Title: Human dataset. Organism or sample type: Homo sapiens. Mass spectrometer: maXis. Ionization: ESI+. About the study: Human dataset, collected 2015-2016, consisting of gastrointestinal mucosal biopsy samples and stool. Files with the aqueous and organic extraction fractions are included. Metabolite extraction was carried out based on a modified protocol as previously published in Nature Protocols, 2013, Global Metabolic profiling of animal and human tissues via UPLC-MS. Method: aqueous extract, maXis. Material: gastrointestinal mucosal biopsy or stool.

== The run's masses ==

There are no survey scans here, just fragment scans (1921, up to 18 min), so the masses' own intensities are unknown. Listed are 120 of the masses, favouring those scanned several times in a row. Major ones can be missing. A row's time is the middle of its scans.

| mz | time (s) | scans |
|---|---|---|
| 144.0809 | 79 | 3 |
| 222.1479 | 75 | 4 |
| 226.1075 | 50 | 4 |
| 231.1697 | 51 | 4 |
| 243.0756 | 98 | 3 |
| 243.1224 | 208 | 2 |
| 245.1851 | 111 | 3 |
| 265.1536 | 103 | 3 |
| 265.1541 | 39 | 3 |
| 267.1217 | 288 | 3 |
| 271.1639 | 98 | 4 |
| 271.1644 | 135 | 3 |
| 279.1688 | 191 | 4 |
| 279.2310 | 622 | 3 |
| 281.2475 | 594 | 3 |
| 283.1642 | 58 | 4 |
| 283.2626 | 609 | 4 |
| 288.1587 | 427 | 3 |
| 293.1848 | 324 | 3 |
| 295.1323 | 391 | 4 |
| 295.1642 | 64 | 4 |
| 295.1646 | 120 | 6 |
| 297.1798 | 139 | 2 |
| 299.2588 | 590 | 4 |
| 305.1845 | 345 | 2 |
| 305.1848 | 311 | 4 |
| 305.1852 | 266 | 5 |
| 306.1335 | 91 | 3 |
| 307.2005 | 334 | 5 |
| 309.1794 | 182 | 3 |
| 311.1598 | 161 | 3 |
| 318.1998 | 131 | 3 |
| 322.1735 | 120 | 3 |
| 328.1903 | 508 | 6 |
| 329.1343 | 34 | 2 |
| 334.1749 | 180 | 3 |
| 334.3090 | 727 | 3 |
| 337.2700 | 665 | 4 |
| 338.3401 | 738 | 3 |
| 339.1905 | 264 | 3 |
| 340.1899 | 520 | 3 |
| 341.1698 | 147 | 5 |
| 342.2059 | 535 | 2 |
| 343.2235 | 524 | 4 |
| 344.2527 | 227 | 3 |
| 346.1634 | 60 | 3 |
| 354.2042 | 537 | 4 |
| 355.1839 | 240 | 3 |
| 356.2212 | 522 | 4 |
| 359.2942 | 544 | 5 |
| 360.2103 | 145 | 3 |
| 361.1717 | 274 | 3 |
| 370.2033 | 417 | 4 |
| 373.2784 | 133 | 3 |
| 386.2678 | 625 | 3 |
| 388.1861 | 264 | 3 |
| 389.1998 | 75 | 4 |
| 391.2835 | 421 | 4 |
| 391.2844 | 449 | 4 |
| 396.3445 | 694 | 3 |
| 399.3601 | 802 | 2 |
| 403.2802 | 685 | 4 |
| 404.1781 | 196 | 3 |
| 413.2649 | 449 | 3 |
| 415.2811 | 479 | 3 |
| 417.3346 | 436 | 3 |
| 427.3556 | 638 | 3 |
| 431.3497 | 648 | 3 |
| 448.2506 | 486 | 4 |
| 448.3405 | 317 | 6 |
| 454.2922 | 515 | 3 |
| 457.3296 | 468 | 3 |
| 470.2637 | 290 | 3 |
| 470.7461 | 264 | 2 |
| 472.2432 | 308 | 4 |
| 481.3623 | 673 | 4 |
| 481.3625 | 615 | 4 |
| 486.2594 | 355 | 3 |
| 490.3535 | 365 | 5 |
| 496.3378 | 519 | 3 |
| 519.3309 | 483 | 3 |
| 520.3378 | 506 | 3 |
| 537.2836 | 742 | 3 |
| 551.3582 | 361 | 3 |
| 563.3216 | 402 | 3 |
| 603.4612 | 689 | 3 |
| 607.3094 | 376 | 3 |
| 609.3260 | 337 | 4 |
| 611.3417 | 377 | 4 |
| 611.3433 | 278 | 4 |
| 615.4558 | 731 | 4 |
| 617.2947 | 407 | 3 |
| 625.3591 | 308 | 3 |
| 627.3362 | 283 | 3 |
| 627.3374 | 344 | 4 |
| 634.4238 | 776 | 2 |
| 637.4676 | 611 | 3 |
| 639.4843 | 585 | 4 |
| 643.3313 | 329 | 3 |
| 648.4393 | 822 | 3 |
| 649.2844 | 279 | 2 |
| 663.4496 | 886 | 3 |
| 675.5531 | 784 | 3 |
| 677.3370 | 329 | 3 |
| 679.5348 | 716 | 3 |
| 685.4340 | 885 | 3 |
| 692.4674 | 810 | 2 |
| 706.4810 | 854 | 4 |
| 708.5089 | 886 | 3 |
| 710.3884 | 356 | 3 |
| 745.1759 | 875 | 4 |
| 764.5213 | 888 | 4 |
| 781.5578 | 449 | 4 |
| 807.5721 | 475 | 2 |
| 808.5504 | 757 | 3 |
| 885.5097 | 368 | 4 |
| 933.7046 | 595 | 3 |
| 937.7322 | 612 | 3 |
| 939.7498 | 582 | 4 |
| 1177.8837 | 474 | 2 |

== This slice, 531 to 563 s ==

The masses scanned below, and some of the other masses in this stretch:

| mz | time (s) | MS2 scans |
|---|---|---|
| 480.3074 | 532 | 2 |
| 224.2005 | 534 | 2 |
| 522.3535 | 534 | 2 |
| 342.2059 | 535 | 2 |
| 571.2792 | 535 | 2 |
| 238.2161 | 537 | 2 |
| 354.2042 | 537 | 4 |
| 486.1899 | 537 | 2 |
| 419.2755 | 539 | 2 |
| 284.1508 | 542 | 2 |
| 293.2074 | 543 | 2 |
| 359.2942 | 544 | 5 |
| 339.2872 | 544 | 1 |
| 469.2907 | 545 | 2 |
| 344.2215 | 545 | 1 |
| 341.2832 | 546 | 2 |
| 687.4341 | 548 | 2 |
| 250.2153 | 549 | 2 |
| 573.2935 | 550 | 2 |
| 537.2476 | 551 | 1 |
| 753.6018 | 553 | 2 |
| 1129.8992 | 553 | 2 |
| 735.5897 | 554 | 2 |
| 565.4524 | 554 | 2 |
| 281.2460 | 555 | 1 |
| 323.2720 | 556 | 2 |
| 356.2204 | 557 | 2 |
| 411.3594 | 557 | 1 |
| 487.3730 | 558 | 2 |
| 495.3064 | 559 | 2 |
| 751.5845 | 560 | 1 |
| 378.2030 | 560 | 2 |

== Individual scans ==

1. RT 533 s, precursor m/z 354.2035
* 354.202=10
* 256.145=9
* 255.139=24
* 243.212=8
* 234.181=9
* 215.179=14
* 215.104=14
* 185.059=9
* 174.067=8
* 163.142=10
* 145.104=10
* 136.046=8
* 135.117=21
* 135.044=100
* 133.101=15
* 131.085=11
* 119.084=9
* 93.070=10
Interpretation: Best ion formula, uncertain: C22H28NO3+. This scan alone may not settle the call.
Assigned peaks:
m/z 93.070 C7H9+
m/z 131.085 C10H11+
m/z 133.101 C10H13+
m/z 135.044 C8H7O2+
m/z 135.117 C10H15+
m/z 185.059 C12H9O2+
m/z 215.179 C16H23+
m/z 255.139 C17H19O2+ (C5H9NO lost)
m/z 354.202 C22H28NO3+ (precursor)

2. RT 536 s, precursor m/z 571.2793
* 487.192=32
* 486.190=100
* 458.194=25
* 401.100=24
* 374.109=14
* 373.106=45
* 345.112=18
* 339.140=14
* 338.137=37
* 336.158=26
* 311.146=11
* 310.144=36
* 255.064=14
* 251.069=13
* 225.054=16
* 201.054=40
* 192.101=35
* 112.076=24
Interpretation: [M+H]+ of C34H38N2O6; a weak lead is O=C(C1C=CC(c2ccc3c(c2)OCO3)C(C=Cc2ccc3c(c2)OCO3)C1C(=O)N1CCCCC1)N1CCCCC1 or something close to it. Class: Benzodioxoles.
Assigned peaks:
m/z 112.076 C6H10NO+
m/z 192.101 C11H14NO2+
m/z 201.054 C12H9O3+
m/z 225.054 C14H9O3+
m/z 251.069 C16H11O3+
m/z 255.064 C15H11O4+
m/z 310.144 C19H20NO3+
m/z 336.158 C21H22NO3+
m/z 338.137 C20H20NO4+
m/z 345.112 C22H17O4+
m/z 373.106 C23H17O5+
m/z 401.100 C24H17O6+
m/z 458.194 C28H28NO5+
m/z 486.190 C29H28NO6+ (C5H11N lost)
Structure candidates for C34H38N2O6 [M+H]+, most likely first:
O=C(C1C=CC(c2ccc3c(c2)OCO3)C(C=Cc2ccc3c(c2)OCO3)C1C(=O)N1CCCCC1)N1CCCCC1 29%
O=C(C1C=CC(c2ccc3c(c2)OCO3)C(C(=O)N2CCCCC2)C1C=Cc1ccc2c(c1)OCO2)N1CCCCC1 13%
Pipercyclobutanamide A(rel), O=C(C=CC1C(C=Cc2ccc3c(c2)OCO3)C(C(=O)N2CCCCC2)C1c1ccc2c(c1)OCO2)N1CCCCC1 5%
O=C(C=CC1C(c2ccc3c(c2)OCO3)C=CC(C(=O)N2CCCCC2)C1c1ccc2c(c1)OCO2)N1CCCCC1 5%
O=C(C1C(C=Cc2ccc3c(c2)OCO3)C(C=Cc2ccc3c(c2)OCO3)C1C(=O)N1CCCCC1)N1CCCCC1 3%
not listed 45%

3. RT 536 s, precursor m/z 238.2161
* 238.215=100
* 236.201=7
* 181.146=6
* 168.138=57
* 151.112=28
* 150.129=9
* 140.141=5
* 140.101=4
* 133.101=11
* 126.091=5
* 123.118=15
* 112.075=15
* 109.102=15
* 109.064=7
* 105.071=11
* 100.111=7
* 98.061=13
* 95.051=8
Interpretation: Tentatively the lipid FA 10:2 amide of 2-methylbutylamine (C15H27NO, [M+H]+).
Assigned peaks:
m/z 98.061 C5H8NO+
m/z 100.111 C6H14N+
m/z 105.071 C8H9+
m/z 109.064 C7H9O+
m/z 109.102 C8H13+
m/z 112.075 C6H10NO+
m/z 123.118 C9H15+
m/z 126.091 C7H12NO+
m/z 151.112 C10H15O+ (C5H13N lost)
m/z 168.138 C10H18NO+ (C5H10 lost)
m/z 238.215 C15H28NO+ (precursor)

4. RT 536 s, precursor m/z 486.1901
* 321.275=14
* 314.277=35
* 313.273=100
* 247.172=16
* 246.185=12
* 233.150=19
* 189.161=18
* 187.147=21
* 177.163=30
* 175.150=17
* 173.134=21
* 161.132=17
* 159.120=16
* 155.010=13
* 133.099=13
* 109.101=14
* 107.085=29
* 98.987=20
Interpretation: By mass alone: 161.132 C12H17+, 109.101 C8H13+, 107.085 C8H11+.

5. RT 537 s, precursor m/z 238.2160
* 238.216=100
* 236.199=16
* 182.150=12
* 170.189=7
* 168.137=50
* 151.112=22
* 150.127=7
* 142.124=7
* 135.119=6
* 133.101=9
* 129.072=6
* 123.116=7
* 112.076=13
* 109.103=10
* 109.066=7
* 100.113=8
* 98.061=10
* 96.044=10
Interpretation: C15H28NO+; most likely C15H27NO as [M+H]+. No structure assigned.

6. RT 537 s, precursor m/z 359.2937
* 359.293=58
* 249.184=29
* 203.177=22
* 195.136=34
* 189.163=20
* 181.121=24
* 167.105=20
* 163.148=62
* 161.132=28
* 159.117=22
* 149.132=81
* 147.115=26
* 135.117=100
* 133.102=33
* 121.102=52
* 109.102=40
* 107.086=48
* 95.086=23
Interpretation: [M+H-H2O]+ of C24H40O3; a weak lead is Lithocholic acid, CC(CCC(=O)O)C1CCC2C3CCC4CC(O)CCC4(C)C3CCC12C or something close to it.
Assigned peaks:
m/z 95.086 C7H11+
m/z 107.086 C8H11+
m/z 109.102 C8H13+
m/z 121.102 C9H13+
m/z 133.102 C10H13+
m/z 135.117 C10H15+
m/z 149.132 C11H17+
m/z 159.117 C12H15+
m/z 161.132 C12H17+
m/z 163.148 C12H19+
m/z 189.163 C14H21+
m/z 249.184 C16H25O2+
m/z 359.293 C24H39O2+ (precursor)
Structure candidates for C24H40O3 [M+H-H2O]+, most likely first:
Lithocholic acid, CC(CCC(=O)O)C1CCC2C3CCC4CC(O)CCC4(C)C3CCC12C 48%
CC(CCC(=O)O)C1CCC2C3CCC4CCCC(O)C4(C)C3CCC12C 4%
CC(CCC1CCC2C3CCC4CC(O)CCC4(C)C3CCC12C)C(=O)O 3%
not listed 45%

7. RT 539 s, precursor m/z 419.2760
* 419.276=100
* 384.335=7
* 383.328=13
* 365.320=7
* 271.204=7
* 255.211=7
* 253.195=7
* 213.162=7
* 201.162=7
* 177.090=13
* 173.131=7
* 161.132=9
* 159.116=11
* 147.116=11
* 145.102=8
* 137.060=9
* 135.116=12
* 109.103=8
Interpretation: C23H40NaO5+; most likely C23H40O5 as [M+Na]+. No structure assigned.
Assigned peaks:
m/z 135.116 C10H15+
m/z 137.060 C8H9O2+
m/z 145.102 C11H13+
m/z 147.116 C11H15+
m/z 159.116 C12H15+
m/z 161.132 C12H17+
m/z 271.204 C17H28NaO+
m/z 419.276 C23H40NaO5+ (precursor)

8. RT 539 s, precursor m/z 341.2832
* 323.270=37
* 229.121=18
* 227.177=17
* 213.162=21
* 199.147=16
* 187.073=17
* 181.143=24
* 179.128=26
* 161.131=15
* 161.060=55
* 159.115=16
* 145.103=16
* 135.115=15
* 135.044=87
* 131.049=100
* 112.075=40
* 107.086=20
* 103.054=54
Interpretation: The ion is C24H37O+. This scan alone may not settle the call. Much of the strong signal is not assigned to this ion.

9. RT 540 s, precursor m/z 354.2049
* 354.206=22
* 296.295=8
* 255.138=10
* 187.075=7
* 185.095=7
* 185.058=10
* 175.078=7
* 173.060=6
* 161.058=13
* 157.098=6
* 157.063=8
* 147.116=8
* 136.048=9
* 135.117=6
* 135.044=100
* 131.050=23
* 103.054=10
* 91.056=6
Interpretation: Best ion formula, uncertain: C22H28NO3+. This scan alone may not settle the call.
Assigned peaks:
m/z 103.054 C8H7+
m/z 131.050 C9H7O+
m/z 135.044 C8H7O2+
m/z 135.117 C10H15+
m/z 173.060 C11H9O2+
m/z 187.075 C12H11O2+
m/z 255.138 C17H19O2+ (C5H9NO lost)
m/z 354.206 C22H28NO3+ (precursor)

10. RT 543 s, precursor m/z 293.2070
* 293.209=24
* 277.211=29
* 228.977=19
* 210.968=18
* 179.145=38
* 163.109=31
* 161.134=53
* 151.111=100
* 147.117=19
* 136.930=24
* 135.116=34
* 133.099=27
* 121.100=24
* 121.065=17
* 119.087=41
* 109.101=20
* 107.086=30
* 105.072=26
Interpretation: By mass alone: 109.101 C8H13+, 107.086 C8H11+.

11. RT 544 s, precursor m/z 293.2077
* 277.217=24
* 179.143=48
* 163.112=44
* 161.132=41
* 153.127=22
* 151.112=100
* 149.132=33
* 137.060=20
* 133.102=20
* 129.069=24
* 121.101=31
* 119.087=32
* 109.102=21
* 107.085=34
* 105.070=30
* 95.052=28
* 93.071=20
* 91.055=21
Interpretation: By mass alone: 109.102 C8H13+, 93.071 C7H9+.

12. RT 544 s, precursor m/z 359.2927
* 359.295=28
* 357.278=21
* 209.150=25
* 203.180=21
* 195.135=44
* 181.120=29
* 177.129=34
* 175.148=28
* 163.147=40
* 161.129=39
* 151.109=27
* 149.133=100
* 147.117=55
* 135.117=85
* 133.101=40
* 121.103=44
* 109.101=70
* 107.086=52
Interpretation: [M+H-H2O]+ of C24H40O3; a weak lead is Lithocholic acid, CC(CCC(=O)O)C1CCC2C3CCC4CC(O)CCC4(C)C3CCC12C or something close to it.

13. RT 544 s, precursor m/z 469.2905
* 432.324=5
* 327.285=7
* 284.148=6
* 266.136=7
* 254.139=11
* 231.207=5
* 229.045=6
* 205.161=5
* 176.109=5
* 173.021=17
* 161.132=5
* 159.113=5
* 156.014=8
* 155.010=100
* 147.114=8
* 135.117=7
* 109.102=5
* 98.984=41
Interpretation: Likely the lipid LPG O-16:1 (C22H45O8P, [M+H]+).
Assigned peaks:
m/z 98.984 H4O4P+
m/z 109.102 C8H13+
m/z 135.117 C10H15+
m/z 155.010 C3H8O5P+
m/z 161.132 C12H17+
m/z 173.021 C3H10O6P+

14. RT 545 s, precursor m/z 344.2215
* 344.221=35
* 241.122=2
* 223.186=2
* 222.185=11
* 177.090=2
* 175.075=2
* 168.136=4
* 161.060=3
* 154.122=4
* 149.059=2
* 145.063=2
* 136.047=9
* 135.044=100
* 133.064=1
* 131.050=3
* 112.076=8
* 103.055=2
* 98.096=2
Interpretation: C21H29NO3, [M+H]+: Piperolein B or an isomer (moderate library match). O=C(CCCCCCC=Cc1ccc2c(c1)OCO2)N1CCCCC1. (Organoheterocyclic compounds > Benzodioxoles).
Assigned peaks:
m/z 98.096 C6H12N+
m/z 103.055 C8H7+
m/z 112.076 C6H10NO+
m/z 131.050 C9H7O+
m/z 133.064 C9H9O+
m/z 135.044 C8H7O2+
m/z 154.122 C9H16NO+
m/z 222.185 C14H24NO+
m/z 344.221 C21H30NO3+ (precursor)

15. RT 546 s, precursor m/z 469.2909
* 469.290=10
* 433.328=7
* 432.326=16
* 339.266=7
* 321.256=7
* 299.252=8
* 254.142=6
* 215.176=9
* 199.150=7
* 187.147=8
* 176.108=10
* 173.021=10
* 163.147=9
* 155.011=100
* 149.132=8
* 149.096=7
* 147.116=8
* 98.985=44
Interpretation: Tentatively the lipid LPG O-16:1 (C22H45O8P, [M+H]+).
Assigned peaks:
m/z 98.985 H4O4P+
m/z 147.116 C11H15+
m/z 149.096 C10H13O+
m/z 149.132 C11H17+
m/z 155.011 C3H8O5P+
m/z 173.021 C3H10O6P+
m/z 321.256 C17H38O3P+
m/z 339.266 C17H40O4P+
m/z 469.290 C22H46O8P+ (precursor)

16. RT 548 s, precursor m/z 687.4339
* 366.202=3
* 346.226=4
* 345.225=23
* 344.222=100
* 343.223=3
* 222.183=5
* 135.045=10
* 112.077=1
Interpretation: Elutes with scan 14, and the two masses fit one molecule, C21H29NO3, as [M+H]+ there and [2M+H]+ here. That would make the ion C42H59N2O6+.
Assigned peaks:
m/z 135.045 C8H7O2+
m/z 344.222 C21H30NO3+

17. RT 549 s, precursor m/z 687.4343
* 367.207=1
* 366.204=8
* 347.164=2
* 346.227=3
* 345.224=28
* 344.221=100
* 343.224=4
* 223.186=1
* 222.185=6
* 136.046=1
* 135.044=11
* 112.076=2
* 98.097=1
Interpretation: Elutes with scan 14, and together they fit one molecule, C21H29NO3, as [M+H]+ there and [2M+H]+ here. That would make the ion C42H59N2O6+.
Assigned peaks:
m/z 135.044 C8H7O2+
m/z 222.185 C14H24NO+
m/z 343.224 C17H31N2O5+
m/z 344.221 C21H30NO3+

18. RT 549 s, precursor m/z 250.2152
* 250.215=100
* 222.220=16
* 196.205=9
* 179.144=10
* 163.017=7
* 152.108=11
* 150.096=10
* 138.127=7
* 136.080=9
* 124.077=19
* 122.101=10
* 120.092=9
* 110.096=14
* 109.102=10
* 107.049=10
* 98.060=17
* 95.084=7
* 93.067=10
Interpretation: Best ion formula, uncertain: C16H28NO+.

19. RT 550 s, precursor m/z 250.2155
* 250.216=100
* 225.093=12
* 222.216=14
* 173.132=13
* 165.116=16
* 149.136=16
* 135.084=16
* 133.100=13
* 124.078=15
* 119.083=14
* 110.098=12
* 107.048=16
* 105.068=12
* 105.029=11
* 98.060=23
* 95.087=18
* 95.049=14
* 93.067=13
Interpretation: The ion is C16H28NO+.

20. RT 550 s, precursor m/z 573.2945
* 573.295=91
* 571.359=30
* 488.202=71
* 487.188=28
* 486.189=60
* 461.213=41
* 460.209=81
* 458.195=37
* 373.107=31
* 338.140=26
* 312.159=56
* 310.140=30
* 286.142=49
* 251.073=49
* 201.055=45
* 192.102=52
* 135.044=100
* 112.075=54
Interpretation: C34H41N2O6+; most likely C34H40N2O6 as [M+H]+. No structure assigned. Class: Benzodioxoles.
Assigned peaks:
m/z 112.075 C6H10NO+
m/z 135.044 C8H7O2+
m/z 192.102 C11H14NO2+
m/z 201.055 C12H9O3+
m/z 286.142 C17H20NO3+
m/z 310.140 C16H22O6+•
m/z 312.159 C19H22NO3+
m/z 338.140 C20H20NO4+
m/z 373.107 C23H17O5+
m/z 458.195 C28H28NO5+
m/z 486.189 C29H28NO6+ (C5H13N lost)
m/z 487.188 C28H27N2O6+ (C6H14 lost)
m/z 573.295 C34H41N2O6+ (precursor)

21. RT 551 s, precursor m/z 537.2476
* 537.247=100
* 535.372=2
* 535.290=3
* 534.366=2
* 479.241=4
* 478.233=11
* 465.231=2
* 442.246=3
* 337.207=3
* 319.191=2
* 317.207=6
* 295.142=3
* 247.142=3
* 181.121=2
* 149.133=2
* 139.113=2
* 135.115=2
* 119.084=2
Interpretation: By mass alone: 149.133 C11H17+.

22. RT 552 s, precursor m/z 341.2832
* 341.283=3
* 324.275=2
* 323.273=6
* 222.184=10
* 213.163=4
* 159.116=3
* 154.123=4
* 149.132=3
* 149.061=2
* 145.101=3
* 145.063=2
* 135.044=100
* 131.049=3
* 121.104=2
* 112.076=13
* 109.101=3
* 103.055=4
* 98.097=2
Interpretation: The ion is C24H37O+. Another ion of the same compound would help confirm this. Much of the strong signal is not assigned to this ion.

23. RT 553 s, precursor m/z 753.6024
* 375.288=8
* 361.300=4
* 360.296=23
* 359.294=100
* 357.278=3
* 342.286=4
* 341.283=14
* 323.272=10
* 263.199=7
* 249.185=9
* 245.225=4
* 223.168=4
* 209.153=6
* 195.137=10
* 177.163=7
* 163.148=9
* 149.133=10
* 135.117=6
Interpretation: The ion is C48H81O6+. Class: Steroids and steroid derivatives.
Assigned peaks:
m/z 135.117 C10H15+
m/z 149.133 C11H17+
m/z 163.148 C12H19+
m/z 177.163 C13H21+
m/z 195.137 C12H19O2+
m/z 209.153 C13H21O2+
m/z 223.168 C14H23O2+
m/z 245.225 C18H29+
m/z 249.185 C16H25O2+
m/z 263.199 C17H27O2+
m/z 323.272 C24H35+
m/z 341.283 C24H37O+
m/z 359.294 C24H39O2+
m/z 375.288 C24H39O3+

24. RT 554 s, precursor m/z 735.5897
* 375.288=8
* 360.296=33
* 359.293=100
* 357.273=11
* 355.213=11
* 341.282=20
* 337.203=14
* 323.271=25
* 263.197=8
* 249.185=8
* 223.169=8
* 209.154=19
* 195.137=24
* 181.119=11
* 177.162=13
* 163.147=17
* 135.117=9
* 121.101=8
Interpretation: The ion is C48H79O5+. Another ion of the same compound would help confirm this.
Assigned peaks:
m/z 121.101 C9H13+
m/z 135.117 C10H15+
m/z 195.137 C12H19O2+
m/z 209.154 C13H21O2+
m/z 223.169 C14H23O2+
m/z 249.185 C16H25O2+
m/z 341.282 C24H37O+
m/z 359.293 C24H39O2+
m/z 375.288 C24H39O3+

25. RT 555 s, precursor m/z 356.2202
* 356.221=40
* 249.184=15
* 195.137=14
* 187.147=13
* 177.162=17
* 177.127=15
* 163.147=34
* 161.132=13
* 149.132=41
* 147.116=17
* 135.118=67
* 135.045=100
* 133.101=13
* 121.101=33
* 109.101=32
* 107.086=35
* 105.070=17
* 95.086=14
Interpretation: Best ion formula, uncertain: C22H30NO3+.
Assigned peaks:
m/z 95.086 C7H11+
m/z 105.070 C8H9+
m/z 107.086 C8H11+
m/z 109.101 C8H13+
m/z 121.101 C9H13+
m/z 133.101 C10H13+
m/z 135.045 C8H7O2+
m/z 135.118 C10H15+
m/z 147.116 C11H15+
m/z 149.132 C11H17+
m/z 161.132 C12H17+
m/z 163.147 C12H19+
m/z 177.127 C12H17O+
m/z 187.147 C14H19+
m/z 195.137 C12H19O2+
m/z 249.184 C16H25O2+
m/z 356.221 C22H30NO3+ (precursor)

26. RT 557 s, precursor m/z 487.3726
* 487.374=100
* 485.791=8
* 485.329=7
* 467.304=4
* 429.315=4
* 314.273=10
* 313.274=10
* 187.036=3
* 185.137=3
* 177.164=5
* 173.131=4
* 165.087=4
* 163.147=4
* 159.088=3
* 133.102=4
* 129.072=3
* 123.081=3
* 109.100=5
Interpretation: By mass alone: 133.102 C10H13+, 123.081 C8H11O+.

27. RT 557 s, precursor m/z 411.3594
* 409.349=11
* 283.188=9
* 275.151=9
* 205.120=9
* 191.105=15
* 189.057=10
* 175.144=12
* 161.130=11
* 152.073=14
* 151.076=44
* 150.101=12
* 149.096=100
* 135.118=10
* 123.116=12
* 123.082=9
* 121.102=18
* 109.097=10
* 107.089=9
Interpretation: Best ion formula, uncertain: C29H47O+. This scan alone may not settle the call.

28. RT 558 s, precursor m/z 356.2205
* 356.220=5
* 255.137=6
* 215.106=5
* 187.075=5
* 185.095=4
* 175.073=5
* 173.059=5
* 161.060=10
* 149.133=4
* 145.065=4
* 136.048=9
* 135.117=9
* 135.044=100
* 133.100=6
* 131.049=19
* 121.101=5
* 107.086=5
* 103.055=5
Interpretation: The ion is C22H30NO3+. Class: Benzodioxoles.
Assigned peaks:
m/z 103.055 C8H7+
m/z 107.086 C8H11+
m/z 121.101 C9H13+
m/z 131.049 C9H7O+
m/z 133.100 C10H13+
m/z 135.044 C8H7O2+
m/z 135.117 C10H15+
m/z 145.065 C10H9O+
m/z 149.133 C11H17+
m/z 161.060 C10H9O2+
m/z 173.059 C11H9O2+
m/z 187.075 C12H11O2+
m/z 215.106 C14H15O2+
m/z 255.137 C17H19O2+
m/z 356.220 C22H30NO3+ (precursor)

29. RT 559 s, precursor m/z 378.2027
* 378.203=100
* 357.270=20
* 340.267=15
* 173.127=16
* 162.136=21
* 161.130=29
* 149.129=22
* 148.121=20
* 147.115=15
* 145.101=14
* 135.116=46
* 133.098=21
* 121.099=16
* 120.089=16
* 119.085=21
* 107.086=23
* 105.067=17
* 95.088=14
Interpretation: The ion is C22H29NNaO3+. Another ion of the same compound would help confirm this.

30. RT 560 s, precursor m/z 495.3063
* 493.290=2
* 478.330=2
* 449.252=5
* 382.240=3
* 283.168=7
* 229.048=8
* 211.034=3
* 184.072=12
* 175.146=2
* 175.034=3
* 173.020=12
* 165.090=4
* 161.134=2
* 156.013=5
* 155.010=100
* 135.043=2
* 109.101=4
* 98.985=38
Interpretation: Tentatively the lipid LPG O-18:2 (C24H47O8P, [M+H]+).
Assigned peaks:
m/z 109.101 C8H13+
m/z 155.010 C3H8O5P+
m/z 173.020 C3H10O6P+
m/z 283.168 C12H28O5P+

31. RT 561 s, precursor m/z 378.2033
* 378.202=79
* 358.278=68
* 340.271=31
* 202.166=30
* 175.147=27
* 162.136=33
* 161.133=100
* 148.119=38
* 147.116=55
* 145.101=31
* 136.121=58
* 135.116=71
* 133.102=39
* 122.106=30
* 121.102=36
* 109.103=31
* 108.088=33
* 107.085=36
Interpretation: The ion is C22H29NNaO3+. Another ion of the same compound would help confirm this.

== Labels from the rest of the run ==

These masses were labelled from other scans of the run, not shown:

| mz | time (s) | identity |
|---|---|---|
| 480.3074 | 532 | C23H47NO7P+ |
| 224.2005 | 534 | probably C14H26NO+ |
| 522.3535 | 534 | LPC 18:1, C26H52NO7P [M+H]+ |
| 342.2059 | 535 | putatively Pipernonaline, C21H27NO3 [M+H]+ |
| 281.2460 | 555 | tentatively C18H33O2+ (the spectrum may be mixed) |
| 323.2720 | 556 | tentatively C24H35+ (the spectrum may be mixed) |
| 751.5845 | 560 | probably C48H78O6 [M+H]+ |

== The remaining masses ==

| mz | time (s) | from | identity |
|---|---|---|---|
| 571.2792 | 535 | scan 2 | tentatively O=C(C1C=CC(c2ccc3c(c2)OCO3)C(C=Cc2ccc3c(c2)OCO3)C1C(=O)N1CCCCC1)N1CCCCC1 or an isomer, C34H38N2O6 [M+H]+ |
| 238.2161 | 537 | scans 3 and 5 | tentatively FA 10:2 amide of 2-methylbutylamine, C15H27NO [M+H]+ |
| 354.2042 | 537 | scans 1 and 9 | tentatively C22H28NO3+ |
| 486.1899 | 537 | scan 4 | unknown |
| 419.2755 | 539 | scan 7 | probably C23H40O5 [M+Na]+ |
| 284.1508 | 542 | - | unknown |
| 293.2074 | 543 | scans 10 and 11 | unknown |
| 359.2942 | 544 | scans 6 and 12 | tentatively Lithocholic acid or an isomer, C24H40O3 [M+H-H2O]+ |
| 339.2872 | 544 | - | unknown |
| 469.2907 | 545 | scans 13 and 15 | likely LPG O-16:1, C22H45O8P [M+H]+ |
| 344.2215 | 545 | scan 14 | tentatively Piperolein B or an isomer, C21H29NO3 [M+H]+ |
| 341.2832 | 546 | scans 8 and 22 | probably C24H37O+ (the spectrum may be mixed) |
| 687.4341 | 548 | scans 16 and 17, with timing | probably [2M+H]+ of the molecule that gives 344.2215 (tentatively Piperolein B or an isomer) |
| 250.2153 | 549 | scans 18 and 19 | tentatively C16H28NO+ |
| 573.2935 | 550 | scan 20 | probably C34H40N2O6 [M+H]+ |
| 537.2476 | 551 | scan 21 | unknown |
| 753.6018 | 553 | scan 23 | C48H81O6+ |
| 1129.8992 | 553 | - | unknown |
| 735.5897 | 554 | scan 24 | probably C48H79O5+ |
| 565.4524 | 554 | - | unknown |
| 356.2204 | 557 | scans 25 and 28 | tentatively C22H30NO3+ |
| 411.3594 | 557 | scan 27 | tentatively C29H47O+ |
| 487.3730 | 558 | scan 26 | unknown |
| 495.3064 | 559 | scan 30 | tentatively LPG O-18:2, C24H47O8P [M+H]+ |
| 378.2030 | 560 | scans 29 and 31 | probably C22H29NNaO3+ |

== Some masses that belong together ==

- At 545 s, 2 masses probably come from one molecule, tentatively Piperolein B or an isomer (C21H29NO3): 344.2215 [M+H]+ and 687.4341 [2M+H]+.